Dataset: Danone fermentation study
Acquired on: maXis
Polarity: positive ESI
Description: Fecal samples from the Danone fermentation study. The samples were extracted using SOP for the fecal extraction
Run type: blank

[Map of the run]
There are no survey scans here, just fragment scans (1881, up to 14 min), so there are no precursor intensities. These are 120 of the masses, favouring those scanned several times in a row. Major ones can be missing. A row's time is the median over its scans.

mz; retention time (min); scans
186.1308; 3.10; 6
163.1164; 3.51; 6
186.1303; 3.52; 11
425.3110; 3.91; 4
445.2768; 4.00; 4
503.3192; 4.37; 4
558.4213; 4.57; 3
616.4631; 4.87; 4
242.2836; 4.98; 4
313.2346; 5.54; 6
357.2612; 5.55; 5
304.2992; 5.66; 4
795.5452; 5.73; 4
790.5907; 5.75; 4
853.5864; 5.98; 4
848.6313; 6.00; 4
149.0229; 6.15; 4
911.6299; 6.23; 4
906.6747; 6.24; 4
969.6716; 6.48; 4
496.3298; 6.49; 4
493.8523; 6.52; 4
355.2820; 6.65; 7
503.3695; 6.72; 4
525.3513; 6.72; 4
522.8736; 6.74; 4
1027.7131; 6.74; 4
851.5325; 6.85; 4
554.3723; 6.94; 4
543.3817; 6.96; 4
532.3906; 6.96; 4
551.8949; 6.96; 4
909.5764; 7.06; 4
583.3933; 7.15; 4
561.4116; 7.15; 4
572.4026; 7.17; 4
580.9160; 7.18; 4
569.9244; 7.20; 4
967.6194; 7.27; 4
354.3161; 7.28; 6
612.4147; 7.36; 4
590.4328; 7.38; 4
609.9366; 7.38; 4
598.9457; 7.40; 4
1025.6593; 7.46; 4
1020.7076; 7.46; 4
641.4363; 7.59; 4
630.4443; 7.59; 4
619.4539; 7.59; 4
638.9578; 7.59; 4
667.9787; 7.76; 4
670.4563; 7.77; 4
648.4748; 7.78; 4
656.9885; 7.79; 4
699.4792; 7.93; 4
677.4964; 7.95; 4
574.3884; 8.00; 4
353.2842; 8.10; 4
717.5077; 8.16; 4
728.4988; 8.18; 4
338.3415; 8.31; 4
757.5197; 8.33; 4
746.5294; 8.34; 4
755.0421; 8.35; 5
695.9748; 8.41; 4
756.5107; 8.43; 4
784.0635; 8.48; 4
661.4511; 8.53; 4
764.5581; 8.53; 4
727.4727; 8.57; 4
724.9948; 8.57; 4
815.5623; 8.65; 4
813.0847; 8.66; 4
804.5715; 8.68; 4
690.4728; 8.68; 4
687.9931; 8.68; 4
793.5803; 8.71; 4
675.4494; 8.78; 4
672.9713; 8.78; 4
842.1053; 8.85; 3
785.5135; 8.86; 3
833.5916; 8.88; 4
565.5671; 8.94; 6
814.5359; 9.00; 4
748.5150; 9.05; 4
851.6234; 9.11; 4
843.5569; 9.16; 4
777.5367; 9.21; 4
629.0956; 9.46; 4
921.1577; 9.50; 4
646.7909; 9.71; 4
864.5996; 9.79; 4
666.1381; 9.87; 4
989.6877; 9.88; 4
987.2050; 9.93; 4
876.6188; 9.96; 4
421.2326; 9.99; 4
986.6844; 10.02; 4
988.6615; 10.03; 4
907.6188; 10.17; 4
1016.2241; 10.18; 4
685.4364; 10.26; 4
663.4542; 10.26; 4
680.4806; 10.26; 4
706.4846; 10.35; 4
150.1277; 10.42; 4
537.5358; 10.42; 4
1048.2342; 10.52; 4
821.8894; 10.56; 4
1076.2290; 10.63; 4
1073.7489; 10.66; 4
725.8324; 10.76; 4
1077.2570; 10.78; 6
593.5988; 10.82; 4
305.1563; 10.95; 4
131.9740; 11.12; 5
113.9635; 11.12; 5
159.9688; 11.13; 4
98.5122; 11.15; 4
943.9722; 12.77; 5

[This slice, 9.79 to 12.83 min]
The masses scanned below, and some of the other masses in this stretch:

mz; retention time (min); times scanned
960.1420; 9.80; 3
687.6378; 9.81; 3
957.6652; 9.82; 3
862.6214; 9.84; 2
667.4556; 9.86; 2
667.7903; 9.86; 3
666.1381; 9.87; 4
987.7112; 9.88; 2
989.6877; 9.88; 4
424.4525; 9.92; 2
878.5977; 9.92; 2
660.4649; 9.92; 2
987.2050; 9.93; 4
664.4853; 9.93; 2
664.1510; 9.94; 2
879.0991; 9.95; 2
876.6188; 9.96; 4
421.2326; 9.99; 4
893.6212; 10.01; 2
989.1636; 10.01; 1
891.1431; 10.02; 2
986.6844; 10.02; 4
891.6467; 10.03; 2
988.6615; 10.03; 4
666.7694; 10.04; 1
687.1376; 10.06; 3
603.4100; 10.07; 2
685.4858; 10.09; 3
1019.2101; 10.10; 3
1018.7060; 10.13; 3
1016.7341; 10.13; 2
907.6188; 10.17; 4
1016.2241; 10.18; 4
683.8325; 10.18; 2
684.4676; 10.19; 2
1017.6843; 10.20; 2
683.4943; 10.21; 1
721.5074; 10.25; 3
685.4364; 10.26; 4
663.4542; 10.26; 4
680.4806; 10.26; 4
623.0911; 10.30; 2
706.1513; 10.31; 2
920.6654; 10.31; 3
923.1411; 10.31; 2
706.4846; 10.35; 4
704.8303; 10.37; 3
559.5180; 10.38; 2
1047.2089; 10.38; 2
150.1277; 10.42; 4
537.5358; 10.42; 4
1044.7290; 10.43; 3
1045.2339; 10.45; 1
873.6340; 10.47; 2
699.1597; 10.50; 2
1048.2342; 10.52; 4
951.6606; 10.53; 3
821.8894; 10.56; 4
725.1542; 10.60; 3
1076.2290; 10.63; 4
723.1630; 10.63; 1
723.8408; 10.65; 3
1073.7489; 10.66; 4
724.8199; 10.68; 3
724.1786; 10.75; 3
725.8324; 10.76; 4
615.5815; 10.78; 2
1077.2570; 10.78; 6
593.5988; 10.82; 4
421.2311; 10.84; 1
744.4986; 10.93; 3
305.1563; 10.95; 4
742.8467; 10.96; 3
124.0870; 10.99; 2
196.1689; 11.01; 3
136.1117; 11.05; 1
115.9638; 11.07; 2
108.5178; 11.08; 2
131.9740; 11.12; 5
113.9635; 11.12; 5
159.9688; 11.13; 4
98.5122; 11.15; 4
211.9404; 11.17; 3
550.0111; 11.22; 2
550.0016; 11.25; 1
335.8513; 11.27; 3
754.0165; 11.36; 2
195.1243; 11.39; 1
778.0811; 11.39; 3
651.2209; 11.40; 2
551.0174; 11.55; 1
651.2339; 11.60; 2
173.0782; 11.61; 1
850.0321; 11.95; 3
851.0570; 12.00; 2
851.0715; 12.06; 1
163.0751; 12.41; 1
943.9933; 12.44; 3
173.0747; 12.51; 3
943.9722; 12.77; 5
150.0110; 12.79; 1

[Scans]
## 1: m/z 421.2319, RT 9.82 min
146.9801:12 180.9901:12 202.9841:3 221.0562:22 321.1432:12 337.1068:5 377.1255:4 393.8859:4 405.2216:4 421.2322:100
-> Tentative composition C18H39NaO7P+.

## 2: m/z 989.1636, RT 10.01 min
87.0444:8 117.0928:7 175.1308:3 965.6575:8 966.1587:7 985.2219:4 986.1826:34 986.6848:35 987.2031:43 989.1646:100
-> Small ions: 87.0444 C4H7O2+.

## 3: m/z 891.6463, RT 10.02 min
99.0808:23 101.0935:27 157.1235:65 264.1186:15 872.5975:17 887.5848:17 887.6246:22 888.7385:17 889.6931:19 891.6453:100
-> Small ions: 99.0808 C6H11O+.

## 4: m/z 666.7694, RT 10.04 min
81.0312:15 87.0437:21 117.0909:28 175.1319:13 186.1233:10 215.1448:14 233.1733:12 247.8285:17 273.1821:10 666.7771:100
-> Reads as inorganic or metal-containing ion. A better scan would help confirm this.

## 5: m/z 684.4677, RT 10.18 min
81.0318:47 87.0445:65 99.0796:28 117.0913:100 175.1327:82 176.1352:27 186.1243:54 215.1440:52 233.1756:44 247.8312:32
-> Small ions: 117.0913 C6H13O2+, 87.0445 C4H7O2+.

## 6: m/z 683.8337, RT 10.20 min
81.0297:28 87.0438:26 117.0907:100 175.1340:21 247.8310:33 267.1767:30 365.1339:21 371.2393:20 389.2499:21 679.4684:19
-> Small ions: 87.0438 C4H7O2+.

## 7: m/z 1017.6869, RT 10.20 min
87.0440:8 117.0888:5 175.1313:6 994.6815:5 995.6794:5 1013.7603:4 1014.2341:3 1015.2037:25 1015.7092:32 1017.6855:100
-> Small ions: 87.0440 C4H7O2+.

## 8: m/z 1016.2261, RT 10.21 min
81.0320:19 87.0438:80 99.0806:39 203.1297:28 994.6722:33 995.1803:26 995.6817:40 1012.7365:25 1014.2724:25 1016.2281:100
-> Small ions: 99.0806 C6H11O+, 87.0438 C4H7O2+.

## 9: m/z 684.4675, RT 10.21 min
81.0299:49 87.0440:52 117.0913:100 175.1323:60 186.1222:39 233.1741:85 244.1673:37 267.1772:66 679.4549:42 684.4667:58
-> Small ions: 117.0913 C6H13O2+, 87.0440 C4H7O2+.

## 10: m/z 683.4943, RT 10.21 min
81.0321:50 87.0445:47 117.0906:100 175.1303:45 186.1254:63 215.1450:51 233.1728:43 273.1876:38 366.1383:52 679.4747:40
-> Small ions: 87.0445 C4H7O2+.

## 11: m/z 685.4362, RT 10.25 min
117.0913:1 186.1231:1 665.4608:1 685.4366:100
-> Tentative composition C42H63NaO4P+. Another ion of the same compound would help confirm this.

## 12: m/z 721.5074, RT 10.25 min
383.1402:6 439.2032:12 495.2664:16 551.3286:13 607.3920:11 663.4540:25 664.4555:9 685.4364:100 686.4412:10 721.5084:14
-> Tentative composition C44H70N2O4P+. Another ion of the same compound would help confirm this. Much of the strong signal is not assigned to this ion.

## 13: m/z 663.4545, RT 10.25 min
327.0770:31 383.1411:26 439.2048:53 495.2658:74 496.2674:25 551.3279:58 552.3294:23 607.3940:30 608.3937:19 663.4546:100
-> [M+H]+ of Tris(2,4-di-tert-butylphenyl)phosphate (C42H63O4P); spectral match. CC(C)(C)c1ccc(OP(=O)(Oc2ccc(C(C)(C)C)cc2C(C)(C)C)Oc2ccc(C(C)(C)C)cc2C(C)(C)C)c(C(C)(C)C)c1.
Annotated peaks: 663.4546 C42H64O4P+ precursor; 551.3279 C34H48O4P+; 495.2658 C30H40O4P+; 439.2048 C26H32O4P+; 383.1411 C22H24O4P+; 327.0770 C18H16O4P+

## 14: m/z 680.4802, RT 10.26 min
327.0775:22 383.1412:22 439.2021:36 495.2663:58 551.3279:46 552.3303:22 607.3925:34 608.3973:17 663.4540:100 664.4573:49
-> Elutes with scan 13, and together they fit one molecule, C42H63O4P, as [M+H]+ there and [M+NH4]+ here. Likely Tris(2,4-di-tert-butylphenyl)phosphate, CC(C)(C)c1ccc(OP(=O)(Oc2ccc(C(C)(C)C)cc2C(C)(C)C)Oc2ccc(C(C)(C)C)cc2C(C)(C)C)c(C(C)(C)C)c1 (C42H63O4P, [M+NH4]+). Class: Organic phosphoric acids and derivatives.
Chance of each structure for C42H63O4P [M+NH4]+: 78% Tris(2,4-di-tert-butylphenyl)phosphate, CC(C)(C)c1ccc(OP(=O)(Oc2ccc(C(C)(C)C)cc2C(C)(C)C)Oc2ccc(C(C)(C)C)cc2C(C)(C)C)c(C(C)(C)C)c1; 22% other
Annotated peaks: 663.4540 C42H64O4P+ (loss of NH3); 607.3925 C38H56O4P+ (loss of C4H11N); 551.3279 C34H48O4P+; 495.2663 C30H40O4P+; 439.2021 C26H32O4P+; 383.1412 C22H24O4P+; 327.0775 C18H16O4P+

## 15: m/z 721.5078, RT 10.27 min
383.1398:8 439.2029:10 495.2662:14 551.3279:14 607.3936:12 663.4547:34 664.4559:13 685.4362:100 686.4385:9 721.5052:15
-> Tentative composition C44H70N2O4P+. Another ion of the same compound would help confirm this.

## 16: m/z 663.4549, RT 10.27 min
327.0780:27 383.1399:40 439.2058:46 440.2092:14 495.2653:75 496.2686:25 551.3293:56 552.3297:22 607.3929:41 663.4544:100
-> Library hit: Tris(2,4-di-tert-butylphenyl)phosphate; C42H63O4P; [M+H]+; CC(C)(C)c1ccc(OP(=O)(Oc2ccc(C(C)(C)C)cc2C(C)(C)C)Oc2ccc(C(C)(C)C)cc2C(C)(C)C)c(C(C)(C)C)c1.
Annotated peaks: 663.4544 C42H64O4P+ precursor; 607.3929 C38H56O4P+ (loss of C4H8); 551.3293 C34H48O4P+; 495.2653 C30H40O4P+; 383.1399 C22H24O4P+; 327.0780 C18H16O4P+

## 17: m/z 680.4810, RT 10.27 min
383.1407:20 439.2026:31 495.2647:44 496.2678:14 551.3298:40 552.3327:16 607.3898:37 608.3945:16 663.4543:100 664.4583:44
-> Appears at about the same time as scan 13, and together they fit one molecule, C42H63O4P, as [M+H]+ there and [M+NH4]+ here. Likely Tris(2,4-di-tert-butylphenyl)phosphate, CC(C)(C)c1ccc(OP(=O)(Oc2ccc(C(C)(C)C)cc2C(C)(C)C)Oc2ccc(C(C)(C)C)cc2C(C)(C)C)c(C(C)(C)C)c1 (C42H63O4P, [M+NH4]+). Class: Organic phosphoric acids and derivatives.
Chance of each structure for C42H63O4P [M+NH4]+: 83% Tris(2,4-di-tert-butylphenyl)phosphate, CC(C)(C)c1ccc(OP(=O)(Oc2ccc(C(C)(C)C)cc2C(C)(C)C)Oc2ccc(C(C)(C)C)cc2C(C)(C)C)c(C(C)(C)C)c1; 17% other
Annotated peaks: 663.4543 C42H64O4P+ (loss of NH3); 607.3898 C38H56O4P+ (loss of C4H11N); 551.3298 C34H48O4P+; 495.2647 C30H40O4P+; 439.2026 C26H32O4P+; 383.1407 C22H24O4P+

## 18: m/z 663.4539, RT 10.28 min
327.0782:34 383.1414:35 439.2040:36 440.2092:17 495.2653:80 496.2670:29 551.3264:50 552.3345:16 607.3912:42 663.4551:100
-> [M+H]+ of Tris(2,4-di-tert-butylphenyl)phosphate (C42H63O4P); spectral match. CC(C)(C)c1ccc(OP(=O)(Oc2ccc(C(C)(C)C)cc2C(C)(C)C)Oc2ccc(C(C)(C)C)cc2C(C)(C)C)c(C(C)(C)C)c1 Stereochemistry is not determined. (Organic phosphoric acids and derivatives).
Annotated peaks: 663.4551 C42H64O4P+ precursor; 607.3912 C38H56O4P+ (loss of C4H8); 552.3345 C34H49O4P+•; 551.3264 C34H48O4P+; 495.2653 C30H40O4P+; 439.2040 C26H32O4P+; 383.1414 C22H24O4P+

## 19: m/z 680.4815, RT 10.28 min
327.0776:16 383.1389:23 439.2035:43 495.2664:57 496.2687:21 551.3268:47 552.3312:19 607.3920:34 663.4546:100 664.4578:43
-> Appears at about the same time as scan 13, and together they fit one molecule, C42H63O4P, as [M+H]+ there and [M+NH4]+ here. Likely Tris(2,4-di-tert-butylphenyl)phosphate, CC(C)(C)c1ccc(OP(=O)(Oc2ccc(C(C)(C)C)cc2C(C)(C)C)Oc2ccc(C(C)(C)C)cc2C(C)(C)C)c(C(C)(C)C)c1 (C42H63O4P, [M+NH4]+). Class: Organic phosphoric acids and derivatives.
Chance of each structure for C42H63O4P [M+NH4]+: 83% Tris(2,4-di-tert-butylphenyl)phosphate, CC(C)(C)c1ccc(OP(=O)(Oc2ccc(C(C)(C)C)cc2C(C)(C)C)Oc2ccc(C(C)(C)C)cc2C(C)(C)C)c(C(C)(C)C)c1; 17% other
Annotated peaks: 663.4546 C42H64O4P+ (loss of NH3); 607.3920 C38H56O4P+ (loss of C4H11N); 551.3268 C34H48O4P+; 495.2664 C30H40O4P+; 439.2035 C26H32O4P+; 383.1389 C22H24O4P+; 327.0776 C18H16O4P+

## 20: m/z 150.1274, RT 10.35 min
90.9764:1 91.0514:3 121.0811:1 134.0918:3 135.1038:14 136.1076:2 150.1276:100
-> Ion formula C10H16N+; adduct and structure open. A better scan would help confirm this.
Annotated peaks: 150.1276 C10H16N+ precursor; 135.1038 C9H13N+•

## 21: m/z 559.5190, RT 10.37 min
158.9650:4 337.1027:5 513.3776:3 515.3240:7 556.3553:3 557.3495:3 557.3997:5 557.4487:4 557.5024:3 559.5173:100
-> Ion formula C34H68N2NaO2+; adduct and structure open. Another ion of the same compound would help confirm this.

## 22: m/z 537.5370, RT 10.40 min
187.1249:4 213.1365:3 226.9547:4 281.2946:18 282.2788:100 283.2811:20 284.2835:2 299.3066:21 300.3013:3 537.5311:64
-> Tentatively N-[2-(hexadecanoylamino)ethyl]hexadecanamide, CCCCCCCCCCCCCCCC(=O)NCCNC(=O)CCCCCCCCCCCCCCC or a related isomer (C34H68N2O2, [M+H]+). Class: Fatty Acyls.
Annotated peaks: 537.5311 C34H69N2O2+ precursor; 299.3066 C18H39N2O+; 282.2788 C18H36NO+; 281.2946 C18H37N2+

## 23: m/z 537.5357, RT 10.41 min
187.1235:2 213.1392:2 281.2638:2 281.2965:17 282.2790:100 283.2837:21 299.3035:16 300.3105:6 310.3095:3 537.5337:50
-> Tentatively N-[2-(hexadecanoylamino)ethyl]hexadecanamide, CCCCCCCCCCCCCCCC(=O)NCCNC(=O)CCCCCCCCCCCCCCC or a related isomer (C34H68N2O2, [M+H]+). A better scan would help confirm this.
Annotated peaks: 537.5337 C34H69N2O2+ precursor; 282.2790 C18H36NO+

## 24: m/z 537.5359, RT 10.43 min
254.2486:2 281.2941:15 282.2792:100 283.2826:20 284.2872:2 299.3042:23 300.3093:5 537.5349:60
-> Tentatively N-[2-(hexadecanoylamino)ethyl]hexadecanamide, CCCCCCCCCCCCCCCC(=O)NCCNC(=O)CCCCCCCCCCCCCCC or a related isomer (C34H68N2O2, [M+H]+). Class: Fatty Acyls.
Annotated peaks: 537.5349 C34H69N2O2+ precursor; 299.3042 C18H39N2O+; 282.2792 C18H36NO+; 281.2941 C18H37N2+

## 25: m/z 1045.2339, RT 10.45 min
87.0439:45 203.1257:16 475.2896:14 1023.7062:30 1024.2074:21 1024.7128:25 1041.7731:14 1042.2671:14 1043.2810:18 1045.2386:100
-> Small ions: 87.0439 C4H7O2+.

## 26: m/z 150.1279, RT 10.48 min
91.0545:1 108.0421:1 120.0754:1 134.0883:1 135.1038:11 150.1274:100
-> Ion formula C10H16N+; adduct and structure open.
Annotated peaks: 150.1274 C10H16N+ precursor; 135.1038 C9H13N+•; 91.0545 C7H7+ (loss of C3H9N)

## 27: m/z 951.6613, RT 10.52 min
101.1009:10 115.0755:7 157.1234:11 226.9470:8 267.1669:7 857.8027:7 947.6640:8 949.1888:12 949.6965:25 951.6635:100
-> Small ions: 115.0755 C6H11O2+.

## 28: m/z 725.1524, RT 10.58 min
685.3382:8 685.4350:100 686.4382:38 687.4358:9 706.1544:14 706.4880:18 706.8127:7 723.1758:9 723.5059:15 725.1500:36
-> No annotation.

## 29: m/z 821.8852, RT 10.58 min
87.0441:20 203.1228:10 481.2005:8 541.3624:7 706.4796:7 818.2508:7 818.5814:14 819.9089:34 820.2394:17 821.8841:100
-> Small ions: 87.0441 C4H7O2+.

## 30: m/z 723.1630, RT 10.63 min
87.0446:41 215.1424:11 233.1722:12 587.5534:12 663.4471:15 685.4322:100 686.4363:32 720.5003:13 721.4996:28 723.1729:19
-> Small ions: 87.0446 C4H7O2+.

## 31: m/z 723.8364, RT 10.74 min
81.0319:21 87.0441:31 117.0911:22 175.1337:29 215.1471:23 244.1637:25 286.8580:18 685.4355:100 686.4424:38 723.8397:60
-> Small ions: 117.0911 C6H13O2+, 87.0441 C4H7O2+.

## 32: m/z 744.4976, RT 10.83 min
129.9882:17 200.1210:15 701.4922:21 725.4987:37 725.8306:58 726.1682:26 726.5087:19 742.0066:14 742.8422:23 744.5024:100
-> Precursor loses HNCO to 701.4922.

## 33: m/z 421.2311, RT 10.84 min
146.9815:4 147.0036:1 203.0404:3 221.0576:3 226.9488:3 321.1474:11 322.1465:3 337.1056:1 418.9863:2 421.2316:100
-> Ion formula C18H39NaO7P+; adduct and structure open.

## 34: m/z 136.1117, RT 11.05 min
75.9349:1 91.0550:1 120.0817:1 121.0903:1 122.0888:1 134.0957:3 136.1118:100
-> Ion formula C9H14N+; adduct and structure open. A better scan would help confirm this.

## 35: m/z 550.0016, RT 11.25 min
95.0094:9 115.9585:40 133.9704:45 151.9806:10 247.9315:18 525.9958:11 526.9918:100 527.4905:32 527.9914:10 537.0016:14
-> Reads as inorganic or metal-containing ion.

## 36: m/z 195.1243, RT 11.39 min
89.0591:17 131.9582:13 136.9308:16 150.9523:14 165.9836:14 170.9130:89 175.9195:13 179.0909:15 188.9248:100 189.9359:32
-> No confident match or formula.

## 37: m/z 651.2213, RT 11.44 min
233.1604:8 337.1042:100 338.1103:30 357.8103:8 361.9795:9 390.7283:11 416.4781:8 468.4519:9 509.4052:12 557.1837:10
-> Ion formula C36H36NaO10+; adduct and structure open. A better scan would help confirm this.
Annotated peaks: 337.1042 C18H18NaO5+

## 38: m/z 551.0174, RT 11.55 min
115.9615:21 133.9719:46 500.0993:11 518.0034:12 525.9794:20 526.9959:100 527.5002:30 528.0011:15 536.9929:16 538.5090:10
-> Reads as inorganic or metal-containing ion.

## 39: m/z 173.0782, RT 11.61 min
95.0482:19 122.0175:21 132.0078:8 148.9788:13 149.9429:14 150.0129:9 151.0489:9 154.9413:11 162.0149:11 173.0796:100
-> Tentative composition C6H14NaO4+. The call may need more than this one scan.

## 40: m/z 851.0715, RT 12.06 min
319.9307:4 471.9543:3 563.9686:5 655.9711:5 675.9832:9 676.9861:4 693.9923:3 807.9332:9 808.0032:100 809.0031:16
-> Tentative composition C30H30Cl2N8NaO12S2+. Another ion of the same compound would help confirm this. Much of the strong signal is not assigned to this ion.

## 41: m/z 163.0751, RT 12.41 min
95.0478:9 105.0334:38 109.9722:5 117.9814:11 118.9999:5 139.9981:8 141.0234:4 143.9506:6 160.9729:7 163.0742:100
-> Likely formula C10H10O2 ([M+H]+, ion C10H11O2+).

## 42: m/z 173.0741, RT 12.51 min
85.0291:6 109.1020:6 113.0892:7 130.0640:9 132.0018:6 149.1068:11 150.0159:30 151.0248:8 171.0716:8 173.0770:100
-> Unassigned.

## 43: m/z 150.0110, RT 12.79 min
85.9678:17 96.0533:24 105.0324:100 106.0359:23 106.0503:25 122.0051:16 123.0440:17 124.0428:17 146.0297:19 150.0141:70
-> Not annotated.

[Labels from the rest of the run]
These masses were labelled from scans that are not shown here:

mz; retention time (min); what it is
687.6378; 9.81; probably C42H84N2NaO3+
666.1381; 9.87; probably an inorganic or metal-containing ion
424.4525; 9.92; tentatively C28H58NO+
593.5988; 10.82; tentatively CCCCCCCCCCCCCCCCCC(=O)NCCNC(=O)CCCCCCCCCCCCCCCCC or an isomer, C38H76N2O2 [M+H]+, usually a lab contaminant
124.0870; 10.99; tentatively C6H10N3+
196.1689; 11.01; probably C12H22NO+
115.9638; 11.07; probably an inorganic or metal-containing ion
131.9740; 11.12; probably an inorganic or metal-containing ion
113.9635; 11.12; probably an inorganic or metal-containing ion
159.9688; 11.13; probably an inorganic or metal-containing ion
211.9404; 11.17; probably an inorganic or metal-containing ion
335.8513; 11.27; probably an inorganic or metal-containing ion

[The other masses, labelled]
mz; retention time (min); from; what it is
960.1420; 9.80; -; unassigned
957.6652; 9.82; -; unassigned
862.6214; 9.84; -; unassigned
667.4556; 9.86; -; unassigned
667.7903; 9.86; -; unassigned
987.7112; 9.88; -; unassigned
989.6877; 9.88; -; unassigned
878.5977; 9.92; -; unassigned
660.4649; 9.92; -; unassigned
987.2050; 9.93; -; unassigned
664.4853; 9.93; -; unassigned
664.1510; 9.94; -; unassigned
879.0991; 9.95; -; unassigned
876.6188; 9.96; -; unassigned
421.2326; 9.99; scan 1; tentatively C18H39NaO7P+
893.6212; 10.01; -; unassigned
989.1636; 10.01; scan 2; unassigned
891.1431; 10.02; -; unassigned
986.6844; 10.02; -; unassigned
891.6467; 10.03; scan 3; unassigned
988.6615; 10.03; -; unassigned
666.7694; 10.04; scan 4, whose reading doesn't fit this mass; unassigned
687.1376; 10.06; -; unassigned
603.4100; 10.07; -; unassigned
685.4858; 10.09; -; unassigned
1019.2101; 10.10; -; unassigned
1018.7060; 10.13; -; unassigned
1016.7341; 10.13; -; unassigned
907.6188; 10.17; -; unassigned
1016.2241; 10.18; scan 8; unassigned
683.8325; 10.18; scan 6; unassigned
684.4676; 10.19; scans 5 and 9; unassigned
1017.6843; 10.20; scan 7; unassigned
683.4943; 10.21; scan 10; unassigned
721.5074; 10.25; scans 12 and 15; tentatively C44H70N2O4P+ (the spectrum may be mixed)
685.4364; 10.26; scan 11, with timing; probably [M+Na]+ of the molecule that gives 663.4542 (putatively Tris(2,4-di-tert-butylphenyl)phosphate), usually a lab contaminant
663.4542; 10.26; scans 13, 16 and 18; putatively Tris(2,4-di-tert-butylphenyl)phosphate, C42H63O4P [M+H]+, usually a lab contaminant
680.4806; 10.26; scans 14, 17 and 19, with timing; probably [M+NH4]+ of the molecule that gives 663.4542 (putatively Tris(2,4-di-tert-butylphenyl)phosphate), usually a lab contaminant
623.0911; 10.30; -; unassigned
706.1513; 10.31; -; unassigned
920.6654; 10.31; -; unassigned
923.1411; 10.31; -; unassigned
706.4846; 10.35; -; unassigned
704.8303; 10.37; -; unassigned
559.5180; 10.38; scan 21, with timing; probably [M+Na]+ of the molecule that gives 537.5358 (tentatively N-[2-(hexadecanoylamino)ethyl]hexadecanamide or an isomer), usually a lab contaminant
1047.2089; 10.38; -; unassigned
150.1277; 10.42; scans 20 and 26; probably C10H16N+
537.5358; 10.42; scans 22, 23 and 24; tentatively N-[2-(hexadecanoylamino)ethyl]hexadecanamide or an isomer, C34H68N2O2 [M+H]+, usually a lab contaminant
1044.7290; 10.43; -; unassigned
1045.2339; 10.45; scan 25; unassigned
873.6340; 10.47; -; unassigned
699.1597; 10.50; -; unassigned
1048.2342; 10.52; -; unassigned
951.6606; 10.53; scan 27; unassigned
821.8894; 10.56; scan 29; unassigned
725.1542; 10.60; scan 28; unassigned
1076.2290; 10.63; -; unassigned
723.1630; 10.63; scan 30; unassigned
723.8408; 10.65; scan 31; unassigned
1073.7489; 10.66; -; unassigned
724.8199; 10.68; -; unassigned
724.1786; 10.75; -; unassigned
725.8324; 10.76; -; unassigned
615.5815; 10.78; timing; probably [M+Na]+ of the molecule that gives 593.5988 (C38H76N2O2), usually a lab contaminant
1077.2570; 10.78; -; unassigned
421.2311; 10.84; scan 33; probably C18H39NaO7P+
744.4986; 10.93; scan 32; unassigned
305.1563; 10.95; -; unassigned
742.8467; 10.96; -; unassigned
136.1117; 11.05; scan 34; probably C9H14N+
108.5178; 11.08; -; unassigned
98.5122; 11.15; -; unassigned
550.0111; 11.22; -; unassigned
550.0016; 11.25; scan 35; probably an inorganic or metal-containing ion
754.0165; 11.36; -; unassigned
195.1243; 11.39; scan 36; unassigned
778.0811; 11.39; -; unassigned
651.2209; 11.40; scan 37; probably C36H36NaO10+
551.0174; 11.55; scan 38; probably an inorganic or metal-containing ion
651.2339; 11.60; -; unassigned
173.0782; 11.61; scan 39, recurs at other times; tentatively C6H14NaO4+ (perhaps background, or a peak's tail)
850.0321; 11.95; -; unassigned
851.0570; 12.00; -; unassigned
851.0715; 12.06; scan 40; tentatively C30H30Cl2N8NaO12S2+ (the spectrum may be mixed)
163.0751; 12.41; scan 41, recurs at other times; probably C10H10O2 [M+H]+ (perhaps background, or a peak's tail)
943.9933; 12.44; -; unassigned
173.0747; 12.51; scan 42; unassigned
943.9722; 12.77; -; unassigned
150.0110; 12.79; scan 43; unassigned

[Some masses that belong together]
- At 10.26 min, 3 masses probably come from one molecule, putatively Tris(2,4-di-tert-butylphenyl)phosphate (C42H63O4P), usually a lab contaminant: 663.4542 [M+H]+, 685.4364 [M+Na]+ and 680.4806 [M+NH4]+.
- At 10.42 min, 2 masses probably come from one molecule, tentatively N-[2-(hexadecanoylamino)ethyl]hexadecanamide or an isomer (C34H68N2O2), usually a lab contaminant: 537.5358 [M+H]+ and 559.5180 [M+Na]+.
- At 10.82 min, 2 masses probably come from one molecule, tentatively CCCCCCCCCCCCCCCCCC(=O)NCCNC(=O)CCCCCCCCCCCCCCCCC or an isomer (C38H76N2O2), usually a lab contaminant: 593.5988 [M+H]+ and 615.5815 [M+Na]+.